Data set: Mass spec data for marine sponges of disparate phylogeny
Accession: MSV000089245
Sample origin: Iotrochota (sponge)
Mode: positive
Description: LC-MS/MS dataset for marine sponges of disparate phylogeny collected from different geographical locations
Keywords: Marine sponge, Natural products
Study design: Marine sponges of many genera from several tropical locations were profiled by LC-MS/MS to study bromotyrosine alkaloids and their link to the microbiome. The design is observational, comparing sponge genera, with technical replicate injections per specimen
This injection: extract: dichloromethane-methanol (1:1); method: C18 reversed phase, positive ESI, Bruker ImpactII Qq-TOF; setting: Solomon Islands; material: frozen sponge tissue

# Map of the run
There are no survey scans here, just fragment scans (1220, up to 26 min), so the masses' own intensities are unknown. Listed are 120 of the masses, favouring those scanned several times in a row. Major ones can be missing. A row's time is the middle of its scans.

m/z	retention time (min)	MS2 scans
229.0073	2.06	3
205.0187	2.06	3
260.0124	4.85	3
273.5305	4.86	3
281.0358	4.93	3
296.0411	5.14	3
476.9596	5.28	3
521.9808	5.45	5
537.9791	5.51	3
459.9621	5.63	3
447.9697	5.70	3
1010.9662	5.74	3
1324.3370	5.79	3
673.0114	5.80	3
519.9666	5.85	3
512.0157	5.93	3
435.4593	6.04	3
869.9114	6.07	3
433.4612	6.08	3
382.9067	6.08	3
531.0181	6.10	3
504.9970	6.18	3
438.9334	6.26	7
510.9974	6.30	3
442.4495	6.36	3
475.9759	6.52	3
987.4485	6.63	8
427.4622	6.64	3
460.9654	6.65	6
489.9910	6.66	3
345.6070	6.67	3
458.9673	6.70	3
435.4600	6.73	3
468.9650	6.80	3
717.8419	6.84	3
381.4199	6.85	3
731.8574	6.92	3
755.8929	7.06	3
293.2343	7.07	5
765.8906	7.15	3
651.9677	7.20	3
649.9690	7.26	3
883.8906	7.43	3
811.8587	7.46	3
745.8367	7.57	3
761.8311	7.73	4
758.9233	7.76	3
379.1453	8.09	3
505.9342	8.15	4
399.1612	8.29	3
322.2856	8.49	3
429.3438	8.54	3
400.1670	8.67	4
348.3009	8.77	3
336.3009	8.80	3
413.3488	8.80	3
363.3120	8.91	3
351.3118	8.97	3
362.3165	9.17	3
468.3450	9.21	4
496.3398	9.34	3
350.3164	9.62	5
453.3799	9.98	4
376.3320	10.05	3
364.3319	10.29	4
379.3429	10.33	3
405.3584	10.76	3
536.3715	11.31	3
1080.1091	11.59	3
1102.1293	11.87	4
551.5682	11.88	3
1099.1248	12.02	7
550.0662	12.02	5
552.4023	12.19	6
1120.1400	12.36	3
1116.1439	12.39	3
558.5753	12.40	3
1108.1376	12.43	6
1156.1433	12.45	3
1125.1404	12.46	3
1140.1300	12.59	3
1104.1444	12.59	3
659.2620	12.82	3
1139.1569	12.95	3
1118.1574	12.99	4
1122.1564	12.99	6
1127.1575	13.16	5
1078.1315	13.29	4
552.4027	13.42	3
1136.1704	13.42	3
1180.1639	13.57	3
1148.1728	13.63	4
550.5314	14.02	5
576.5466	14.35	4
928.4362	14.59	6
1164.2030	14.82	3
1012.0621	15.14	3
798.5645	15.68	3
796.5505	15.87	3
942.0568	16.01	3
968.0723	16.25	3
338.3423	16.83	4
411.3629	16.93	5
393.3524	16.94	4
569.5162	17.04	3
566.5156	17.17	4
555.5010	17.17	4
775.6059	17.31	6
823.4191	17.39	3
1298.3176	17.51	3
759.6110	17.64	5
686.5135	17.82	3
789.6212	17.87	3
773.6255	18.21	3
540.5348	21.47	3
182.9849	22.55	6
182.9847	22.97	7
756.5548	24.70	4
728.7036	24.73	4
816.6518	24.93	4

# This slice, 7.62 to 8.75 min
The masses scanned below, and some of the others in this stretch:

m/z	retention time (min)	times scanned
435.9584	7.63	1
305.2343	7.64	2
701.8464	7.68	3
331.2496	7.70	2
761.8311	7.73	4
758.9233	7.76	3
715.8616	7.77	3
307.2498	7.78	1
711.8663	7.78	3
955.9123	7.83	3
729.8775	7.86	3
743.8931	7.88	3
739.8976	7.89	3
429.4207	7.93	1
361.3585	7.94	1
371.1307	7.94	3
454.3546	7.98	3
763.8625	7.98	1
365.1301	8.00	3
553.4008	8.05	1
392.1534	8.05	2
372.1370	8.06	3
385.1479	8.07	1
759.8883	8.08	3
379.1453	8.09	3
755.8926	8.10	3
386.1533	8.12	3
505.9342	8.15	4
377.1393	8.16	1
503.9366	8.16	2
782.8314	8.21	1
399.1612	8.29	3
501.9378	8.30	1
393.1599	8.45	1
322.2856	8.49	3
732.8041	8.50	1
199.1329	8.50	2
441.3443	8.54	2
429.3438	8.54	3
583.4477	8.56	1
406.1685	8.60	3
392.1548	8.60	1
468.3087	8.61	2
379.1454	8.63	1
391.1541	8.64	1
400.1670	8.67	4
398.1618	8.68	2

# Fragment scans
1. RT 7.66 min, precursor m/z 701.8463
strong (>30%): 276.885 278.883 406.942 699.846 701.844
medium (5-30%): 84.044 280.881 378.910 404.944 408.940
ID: By mass alone: 84.044 C4H6NO+. No formula scored well. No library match.

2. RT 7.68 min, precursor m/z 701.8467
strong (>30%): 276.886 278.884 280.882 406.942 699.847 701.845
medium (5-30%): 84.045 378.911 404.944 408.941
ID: By mass alone: 84.045 C4H6NO+. No formula scored well. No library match.

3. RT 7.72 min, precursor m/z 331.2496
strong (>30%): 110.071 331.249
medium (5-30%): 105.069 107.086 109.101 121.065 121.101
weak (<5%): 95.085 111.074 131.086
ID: Tentative formulas, best first: C19H31N4O+, score 0.55. The first would be C19H30N4O as [M+H]+. If C19H31N4O+: fragments: 121.101 C9H13+, 121.065 C8H9O+, 110.071 C5H8N3+, 109.101 C8H13+, 107.086 C8H11+, 105.069 C8H9+, 95.085 C7H11+. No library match.

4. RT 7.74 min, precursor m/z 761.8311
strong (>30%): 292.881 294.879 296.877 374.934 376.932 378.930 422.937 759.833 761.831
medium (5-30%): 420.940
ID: No formula scored well. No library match.

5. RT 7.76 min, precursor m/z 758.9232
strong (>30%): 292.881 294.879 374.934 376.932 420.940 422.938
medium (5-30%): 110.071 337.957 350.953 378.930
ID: No formula scored well. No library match.

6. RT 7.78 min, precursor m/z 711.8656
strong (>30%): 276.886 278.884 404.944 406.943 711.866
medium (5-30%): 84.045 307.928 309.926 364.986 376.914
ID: By mass alone: 84.045 C4H6NO+. No formula scored well. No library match.

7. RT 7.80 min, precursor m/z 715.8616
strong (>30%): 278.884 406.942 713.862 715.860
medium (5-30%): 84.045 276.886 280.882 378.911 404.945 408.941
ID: By mass alone: 84.045 C4H6NO+. No formula scored well. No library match.

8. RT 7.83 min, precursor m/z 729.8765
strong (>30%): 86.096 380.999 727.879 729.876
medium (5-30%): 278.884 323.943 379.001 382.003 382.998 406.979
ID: By mass alone: 86.096 C5H12N+. No formula scored well. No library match.

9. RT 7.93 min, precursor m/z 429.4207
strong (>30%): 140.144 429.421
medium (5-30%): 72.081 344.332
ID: Tentatively CC(C)=CCNCCCCN(CC=C(C)C)CC1C(C)=CCC2C(C)(C)CCCC12C (C29H52N2, [M+H]+). A better scan would help confirm this.
Possible structures for C29H52N2 [M+H]+ (probability):
67% CC(C)=CCNCCCCN(CC=C(C)C)CC1C(C)=CCC2C(C)(C)CCCC12C
33% none of these
Fragment ions:
72.081 C4H10N+
140.144 C9H18N+
344.332 C24H42N+ loss of C5H11N
429.421 precursor

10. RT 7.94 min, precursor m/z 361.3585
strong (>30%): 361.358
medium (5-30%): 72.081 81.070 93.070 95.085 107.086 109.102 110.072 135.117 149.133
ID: Ion C24H45N2+, likely [M+H]+ of C24H44N2; structure open.
Fragment ions:
72.081 C4H10N+
81.070 C6H9+
93.070 C7H9+
95.085 C7H11+
107.086 C8H11+
109.102 C8H13+
135.117 C10H15+
149.133 C11H17+
361.358 precursor

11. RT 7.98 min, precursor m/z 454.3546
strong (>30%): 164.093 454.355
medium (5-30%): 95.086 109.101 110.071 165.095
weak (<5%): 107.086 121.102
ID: Tentative composition C27H44N5O+.
Possible structures (probability):
25% agelisamine A, CN=c1ncn(C)c2ncn(CC=C(C)CCC3(C)C(C)CCC4(O)C3CCCC4(C)C)c12 as [M+H]+
17% CC(=CCn1cnc2c1c(=N)[n+](C)cn2C)CCC1(C)C(C)CCC2(O)C1CCCC2(C)C as [M]+
58% none of these
Fragment ions:
95.086 C7H11+
107.086 C8H11+
109.101 C8H13+
110.071 C5H8N3+
164.093 C7H10N5+
454.355 precursor

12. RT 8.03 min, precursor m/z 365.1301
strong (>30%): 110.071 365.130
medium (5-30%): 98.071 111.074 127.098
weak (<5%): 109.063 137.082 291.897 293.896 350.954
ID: Tentative formulas, best first: C12H21N4O9+, score 0.13. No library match.

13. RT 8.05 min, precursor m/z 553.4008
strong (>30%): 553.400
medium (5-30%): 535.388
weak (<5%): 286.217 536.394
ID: Tentative composition C34H53N2O4+.
Fragment ions:
286.217 C19H28NO+
535.388 C34H51N2O3+ loss of H2O
553.400 precursor

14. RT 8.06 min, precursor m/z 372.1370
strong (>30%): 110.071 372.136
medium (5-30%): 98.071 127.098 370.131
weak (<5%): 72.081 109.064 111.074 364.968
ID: By mass alone: 127.098 C5H11N4+, 110.071 C5H8N3+. No formula scored well. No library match.

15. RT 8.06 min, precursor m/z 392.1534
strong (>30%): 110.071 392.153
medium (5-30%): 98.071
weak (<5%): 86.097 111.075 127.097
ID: By mass alone: 127.097 C5H11N4+, 110.071 C5H8N3+, 86.097 C5H12N+. No formula scored well. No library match.

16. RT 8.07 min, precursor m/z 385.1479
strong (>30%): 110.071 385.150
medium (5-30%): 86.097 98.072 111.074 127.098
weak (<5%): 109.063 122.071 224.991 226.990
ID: By mass alone: 110.071 C5H8N3+, 86.097 C5H12N+. No formula scored well. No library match.

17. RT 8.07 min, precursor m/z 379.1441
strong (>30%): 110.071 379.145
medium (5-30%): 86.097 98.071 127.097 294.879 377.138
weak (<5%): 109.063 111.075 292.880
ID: By mass alone: 127.097 C5H11N4+, 110.071 C5H8N3+, 98.071 C4H8N3+, 86.097 C5H12N+. Tentative formulas, best first: C17H23N4O4S+, score 0.15. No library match.

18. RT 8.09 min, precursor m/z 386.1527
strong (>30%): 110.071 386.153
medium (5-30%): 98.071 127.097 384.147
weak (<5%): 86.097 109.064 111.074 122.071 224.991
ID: By mass alone: 127.097 C5H11N4+. Tentative formulas, best first: C20H24N3O3S+, score 0.17. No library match.

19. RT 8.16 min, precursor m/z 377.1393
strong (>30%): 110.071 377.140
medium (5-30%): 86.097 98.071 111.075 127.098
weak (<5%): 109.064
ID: By mass alone: 86.097 C5H12N+. Tentative formulas, best first: C24H17N4O+, score 0.14. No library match.

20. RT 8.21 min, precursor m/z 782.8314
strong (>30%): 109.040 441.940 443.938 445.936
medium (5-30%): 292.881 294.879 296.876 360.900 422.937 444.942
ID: By mass alone: 109.040 C5H5N2O+. No formula scored well. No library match.

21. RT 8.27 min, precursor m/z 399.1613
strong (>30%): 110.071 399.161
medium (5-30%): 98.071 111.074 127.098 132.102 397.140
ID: By mass alone: 132.102 C6H14NO2+, 110.071 C5H8N3+. No formula scored well. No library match.

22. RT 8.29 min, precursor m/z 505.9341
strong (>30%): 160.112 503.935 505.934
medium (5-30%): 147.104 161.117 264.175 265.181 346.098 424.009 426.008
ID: By mass alone: 160.112 C11H14N+. No formula scored well. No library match.

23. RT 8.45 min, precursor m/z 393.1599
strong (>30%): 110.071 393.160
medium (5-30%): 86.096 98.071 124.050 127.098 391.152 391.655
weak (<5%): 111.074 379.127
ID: By mass alone: 127.098 C5H11N4+, 124.050 C5H6N3O+, 110.071 C5H8N3+, 98.071 C4H8N3+, 86.096 C5H12N+. Tentative formulas, best first: C18H25N4O4S+, score 0.18. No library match.

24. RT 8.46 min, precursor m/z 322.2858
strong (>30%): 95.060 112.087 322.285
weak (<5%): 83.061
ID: Ion C19H36N3O+, likely [M+H]+ of C19H35N3O; structure open. Likely class: Fatty Acyls.
Possible structures for C19H35N3O [M+H]+ (probability):
17% histamine-C14:0, CCCCCCCCCCCCCC(=O)NCCc1ncc[nH]1
83% none of these
Fragment ions:
83.061 C4H7N2+
95.060 C5H7N2+
112.087 C5H10N3+
322.285 precursor

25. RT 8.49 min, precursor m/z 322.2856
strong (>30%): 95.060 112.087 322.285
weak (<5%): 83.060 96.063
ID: Ion C19H36N3O+, likely [M+H]+ of C19H35N3O; structure open. Likely class: Fatty Acyls.
Possible structures for C19H35N3O [M+H]+ (probability):
17% histamine-C14:0, CCCCCCCCCCCCCC(=O)NCCc1ncc[nH]1
83% none of these
Fragment ions:
83.060 C4H7N2+
95.060 C5H7N2+
112.087 C5H10N3+
322.285 precursor

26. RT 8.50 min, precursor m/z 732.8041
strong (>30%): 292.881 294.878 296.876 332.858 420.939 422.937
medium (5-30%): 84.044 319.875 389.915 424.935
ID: By mass alone: 84.044 C4H6NO+. No formula scored well. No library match.

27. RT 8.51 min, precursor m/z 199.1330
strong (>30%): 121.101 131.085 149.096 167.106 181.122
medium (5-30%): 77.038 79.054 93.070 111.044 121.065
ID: Ion formula C11H19O3+; adduct and structure open.
Fragment ions:
77.038 C6H5+
79.054 C6H7+
93.070 C7H9+
111.044 C6H7O2+ loss of C5H12O
121.065 C8H9O+
121.101 C9H13+ loss of C2H6O3
131.085 C10H11+
149.096 C10H13O+
167.106 C10H15O2+ loss of CH4O
181.122 C11H17O2+ loss of H2O

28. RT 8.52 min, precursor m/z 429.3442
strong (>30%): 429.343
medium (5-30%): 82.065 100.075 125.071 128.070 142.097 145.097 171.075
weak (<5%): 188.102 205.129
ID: Ion C22H45N4O4+, likely [M+H]+ of C22H44N4O4; structure open. Likely class: Carboxylic acids and derivatives.
Fragment ions:
82.065 C5H8N+
100.075 C5H10NO+
125.071 C6H9N2O+
128.070 C6H10NO2+
142.097 C6H12N3O+
145.097 C6H13N2O2+
171.075 C7H11N2O3+
188.102 C7H14N3O3+
205.129 C7H17N4O3+
429.343 precursor

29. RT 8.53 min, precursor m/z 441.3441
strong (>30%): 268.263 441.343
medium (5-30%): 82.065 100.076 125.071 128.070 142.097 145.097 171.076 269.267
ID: Tentative formulas, best first: C23H45N4O4+, score 0.74. The first would be C23H44N4O4 as [M+H]+. If C23H45N4O4+: assigned ions: 268.263 C17H34NO+, 171.076 C7H11N2O3+, 145.097 C6H13N2O2+, 142.097 C6H12N3O+, 128.070 C6H10NO2+, 125.071 C6H9N2O+, 100.076 C5H10NO+, 82.065 C5H8N+. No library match.

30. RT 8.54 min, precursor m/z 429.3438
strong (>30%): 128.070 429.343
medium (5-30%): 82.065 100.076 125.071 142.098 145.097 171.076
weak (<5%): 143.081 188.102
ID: Ion C22H45N4O4+, likely [M+H]+ of C22H44N4O4; structure open.
Fragment ions:
82.065 C5H8N+
100.076 C5H10NO+
125.071 C6H9N2O+
128.070 C6H10NO2+
142.098 C6H12N3O+
143.081 C6H11N2O2+
145.097 C6H13N2O2+
171.076 C7H11N2O3+
188.102 C7H14N3O3+
429.343 precursor

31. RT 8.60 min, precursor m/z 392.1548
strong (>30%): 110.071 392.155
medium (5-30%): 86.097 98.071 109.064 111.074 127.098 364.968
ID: By mass alone: 127.098 C5H11N4+, 110.071 C5H8N3+, 98.071 C4H8N3+, 86.097 C5H12N+. Tentative formulas, best first: C21H22N5OS+, score 0.13. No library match.

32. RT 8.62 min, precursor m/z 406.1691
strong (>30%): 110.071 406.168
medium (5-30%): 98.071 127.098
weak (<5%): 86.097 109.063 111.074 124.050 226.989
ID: By mass alone: 110.071 C5H8N3+, 98.071 C4H8N3+. Tentative formulas, best first: C24H25ClN3O+, score 0.09. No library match.

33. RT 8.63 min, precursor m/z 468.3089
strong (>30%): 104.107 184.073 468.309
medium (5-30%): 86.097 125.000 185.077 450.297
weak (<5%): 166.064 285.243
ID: Fragments are those of a lysophosphatidylcholine. Mass fits LPC 14:0, C22H46NO7P, as [M+H]+. The spectrum gives chain length, not branching or attachment site.
Fragment ions:
86.097 C5H12N+
104.107 C5H14NO+
125.000 C2H6O4P+
166.064 C12H8N+
184.073 C5H15NO4P+
450.297 C22H45NO6P+ loss of H2O
468.309 precursor

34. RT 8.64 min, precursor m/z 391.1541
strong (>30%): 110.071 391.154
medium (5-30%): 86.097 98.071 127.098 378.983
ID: By mass alone: 127.098 C5H11N4+, 110.071 C5H8N3+, 98.071 C4H8N3+, 86.097 C5H12N+. No formula scored well. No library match.

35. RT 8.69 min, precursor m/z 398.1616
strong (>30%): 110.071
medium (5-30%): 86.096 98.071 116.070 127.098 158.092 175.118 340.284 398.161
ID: By mass alone: 158.092 C6H12N3O2+, 116.070 C5H10NO2+, 110.071 C5H8N3+, 98.071 C4H8N3+, 86.096 C5H12N+. Tentative formulas, best first: C23H20N5O2+, score 0.36. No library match.

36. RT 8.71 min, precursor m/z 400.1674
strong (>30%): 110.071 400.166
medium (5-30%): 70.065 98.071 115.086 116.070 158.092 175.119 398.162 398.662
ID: By mass alone: 158.092 C6H12N3O2+, 116.070 C5H10NO2+, 115.086 C5H11N2O+, 110.071 C5H8N3+, 98.071 C4H8N3+, 70.065 C4H8N+. No formula scored well. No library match.

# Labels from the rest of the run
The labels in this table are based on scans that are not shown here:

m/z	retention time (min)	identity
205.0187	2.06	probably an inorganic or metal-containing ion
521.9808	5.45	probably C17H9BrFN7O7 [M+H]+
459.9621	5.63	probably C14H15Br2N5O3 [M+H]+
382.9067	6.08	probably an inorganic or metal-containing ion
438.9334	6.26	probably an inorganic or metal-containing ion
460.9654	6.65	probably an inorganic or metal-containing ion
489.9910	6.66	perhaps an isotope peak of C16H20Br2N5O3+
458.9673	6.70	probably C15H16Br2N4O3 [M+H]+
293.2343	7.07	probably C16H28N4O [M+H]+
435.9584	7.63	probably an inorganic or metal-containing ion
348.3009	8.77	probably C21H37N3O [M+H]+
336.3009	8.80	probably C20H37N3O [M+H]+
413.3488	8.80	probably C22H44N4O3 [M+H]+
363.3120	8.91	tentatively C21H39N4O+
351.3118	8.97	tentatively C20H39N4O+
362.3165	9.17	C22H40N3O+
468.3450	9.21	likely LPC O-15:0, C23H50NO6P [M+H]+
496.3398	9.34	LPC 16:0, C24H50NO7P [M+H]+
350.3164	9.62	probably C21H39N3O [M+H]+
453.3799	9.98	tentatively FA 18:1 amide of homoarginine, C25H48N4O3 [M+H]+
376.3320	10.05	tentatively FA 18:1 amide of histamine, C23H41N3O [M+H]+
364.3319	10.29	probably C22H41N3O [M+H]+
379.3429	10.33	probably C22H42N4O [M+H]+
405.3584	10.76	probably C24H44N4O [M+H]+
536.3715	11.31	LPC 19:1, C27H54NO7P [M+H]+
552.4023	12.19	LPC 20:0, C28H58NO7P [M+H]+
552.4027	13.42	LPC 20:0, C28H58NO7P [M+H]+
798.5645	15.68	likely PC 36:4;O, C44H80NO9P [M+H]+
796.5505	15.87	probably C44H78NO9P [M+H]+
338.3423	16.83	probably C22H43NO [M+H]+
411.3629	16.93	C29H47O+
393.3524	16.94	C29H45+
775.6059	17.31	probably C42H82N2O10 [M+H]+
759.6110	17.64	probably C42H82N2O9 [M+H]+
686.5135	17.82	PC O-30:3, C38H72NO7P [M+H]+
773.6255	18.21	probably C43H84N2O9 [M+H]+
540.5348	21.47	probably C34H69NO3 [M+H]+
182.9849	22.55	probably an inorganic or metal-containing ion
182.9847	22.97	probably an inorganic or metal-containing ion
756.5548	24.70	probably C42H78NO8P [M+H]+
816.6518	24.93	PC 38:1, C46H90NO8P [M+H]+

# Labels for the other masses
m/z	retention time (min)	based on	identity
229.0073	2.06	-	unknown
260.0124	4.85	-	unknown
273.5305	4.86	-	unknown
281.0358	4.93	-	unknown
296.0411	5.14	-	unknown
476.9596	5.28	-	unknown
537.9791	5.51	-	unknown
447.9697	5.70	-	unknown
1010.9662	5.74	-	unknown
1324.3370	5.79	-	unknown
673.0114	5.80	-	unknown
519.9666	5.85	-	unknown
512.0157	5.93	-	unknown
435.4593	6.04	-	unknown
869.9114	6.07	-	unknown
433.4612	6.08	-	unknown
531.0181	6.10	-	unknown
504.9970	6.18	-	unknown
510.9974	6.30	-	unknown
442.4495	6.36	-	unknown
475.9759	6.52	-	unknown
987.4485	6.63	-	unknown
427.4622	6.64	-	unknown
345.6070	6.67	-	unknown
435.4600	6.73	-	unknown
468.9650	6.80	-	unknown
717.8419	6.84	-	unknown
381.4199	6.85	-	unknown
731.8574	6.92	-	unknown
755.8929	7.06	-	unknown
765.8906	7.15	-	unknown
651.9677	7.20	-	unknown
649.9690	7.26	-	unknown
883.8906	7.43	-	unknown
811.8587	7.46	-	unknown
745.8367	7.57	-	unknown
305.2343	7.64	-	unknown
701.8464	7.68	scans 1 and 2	unknown
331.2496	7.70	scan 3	unknown
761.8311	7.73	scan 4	unknown
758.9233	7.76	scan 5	unknown
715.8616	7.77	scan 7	unknown
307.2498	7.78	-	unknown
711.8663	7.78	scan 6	unknown
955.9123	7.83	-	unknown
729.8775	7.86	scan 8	unknown
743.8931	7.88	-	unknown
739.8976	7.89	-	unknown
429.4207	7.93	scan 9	tentatively CC(C)=CCNCCCCN(CC=C(C)C)CC1C(C)=CCC2C(C)(C)CCCC12C, C29H52N2 [M+H]+
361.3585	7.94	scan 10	probably C24H44N2 [M+H]+
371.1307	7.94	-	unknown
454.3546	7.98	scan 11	tentatively C27H44N5O+
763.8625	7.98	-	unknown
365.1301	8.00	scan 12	unknown
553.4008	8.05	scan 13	tentatively C34H53N2O4+
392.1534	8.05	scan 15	unknown
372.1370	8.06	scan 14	unknown
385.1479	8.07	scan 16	unknown
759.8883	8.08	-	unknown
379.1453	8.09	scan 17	unknown
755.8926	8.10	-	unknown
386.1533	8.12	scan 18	unknown
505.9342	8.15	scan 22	unknown
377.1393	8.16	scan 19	unknown
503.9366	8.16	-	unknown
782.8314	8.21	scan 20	unknown
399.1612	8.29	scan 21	unknown
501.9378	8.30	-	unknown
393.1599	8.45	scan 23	unknown
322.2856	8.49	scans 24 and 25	probably C19H35N3O [M+H]+
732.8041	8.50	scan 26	unknown
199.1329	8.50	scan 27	C11H19O3+
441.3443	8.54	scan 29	unknown
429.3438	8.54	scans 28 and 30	probably C22H44N4O4 [M+H]+
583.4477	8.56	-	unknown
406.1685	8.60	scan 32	unknown
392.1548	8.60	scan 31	unknown
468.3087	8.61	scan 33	LPC 14:0, C22H46NO7P [M+H]+
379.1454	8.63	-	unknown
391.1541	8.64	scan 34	unknown
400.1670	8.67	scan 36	unknown
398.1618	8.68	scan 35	unknown
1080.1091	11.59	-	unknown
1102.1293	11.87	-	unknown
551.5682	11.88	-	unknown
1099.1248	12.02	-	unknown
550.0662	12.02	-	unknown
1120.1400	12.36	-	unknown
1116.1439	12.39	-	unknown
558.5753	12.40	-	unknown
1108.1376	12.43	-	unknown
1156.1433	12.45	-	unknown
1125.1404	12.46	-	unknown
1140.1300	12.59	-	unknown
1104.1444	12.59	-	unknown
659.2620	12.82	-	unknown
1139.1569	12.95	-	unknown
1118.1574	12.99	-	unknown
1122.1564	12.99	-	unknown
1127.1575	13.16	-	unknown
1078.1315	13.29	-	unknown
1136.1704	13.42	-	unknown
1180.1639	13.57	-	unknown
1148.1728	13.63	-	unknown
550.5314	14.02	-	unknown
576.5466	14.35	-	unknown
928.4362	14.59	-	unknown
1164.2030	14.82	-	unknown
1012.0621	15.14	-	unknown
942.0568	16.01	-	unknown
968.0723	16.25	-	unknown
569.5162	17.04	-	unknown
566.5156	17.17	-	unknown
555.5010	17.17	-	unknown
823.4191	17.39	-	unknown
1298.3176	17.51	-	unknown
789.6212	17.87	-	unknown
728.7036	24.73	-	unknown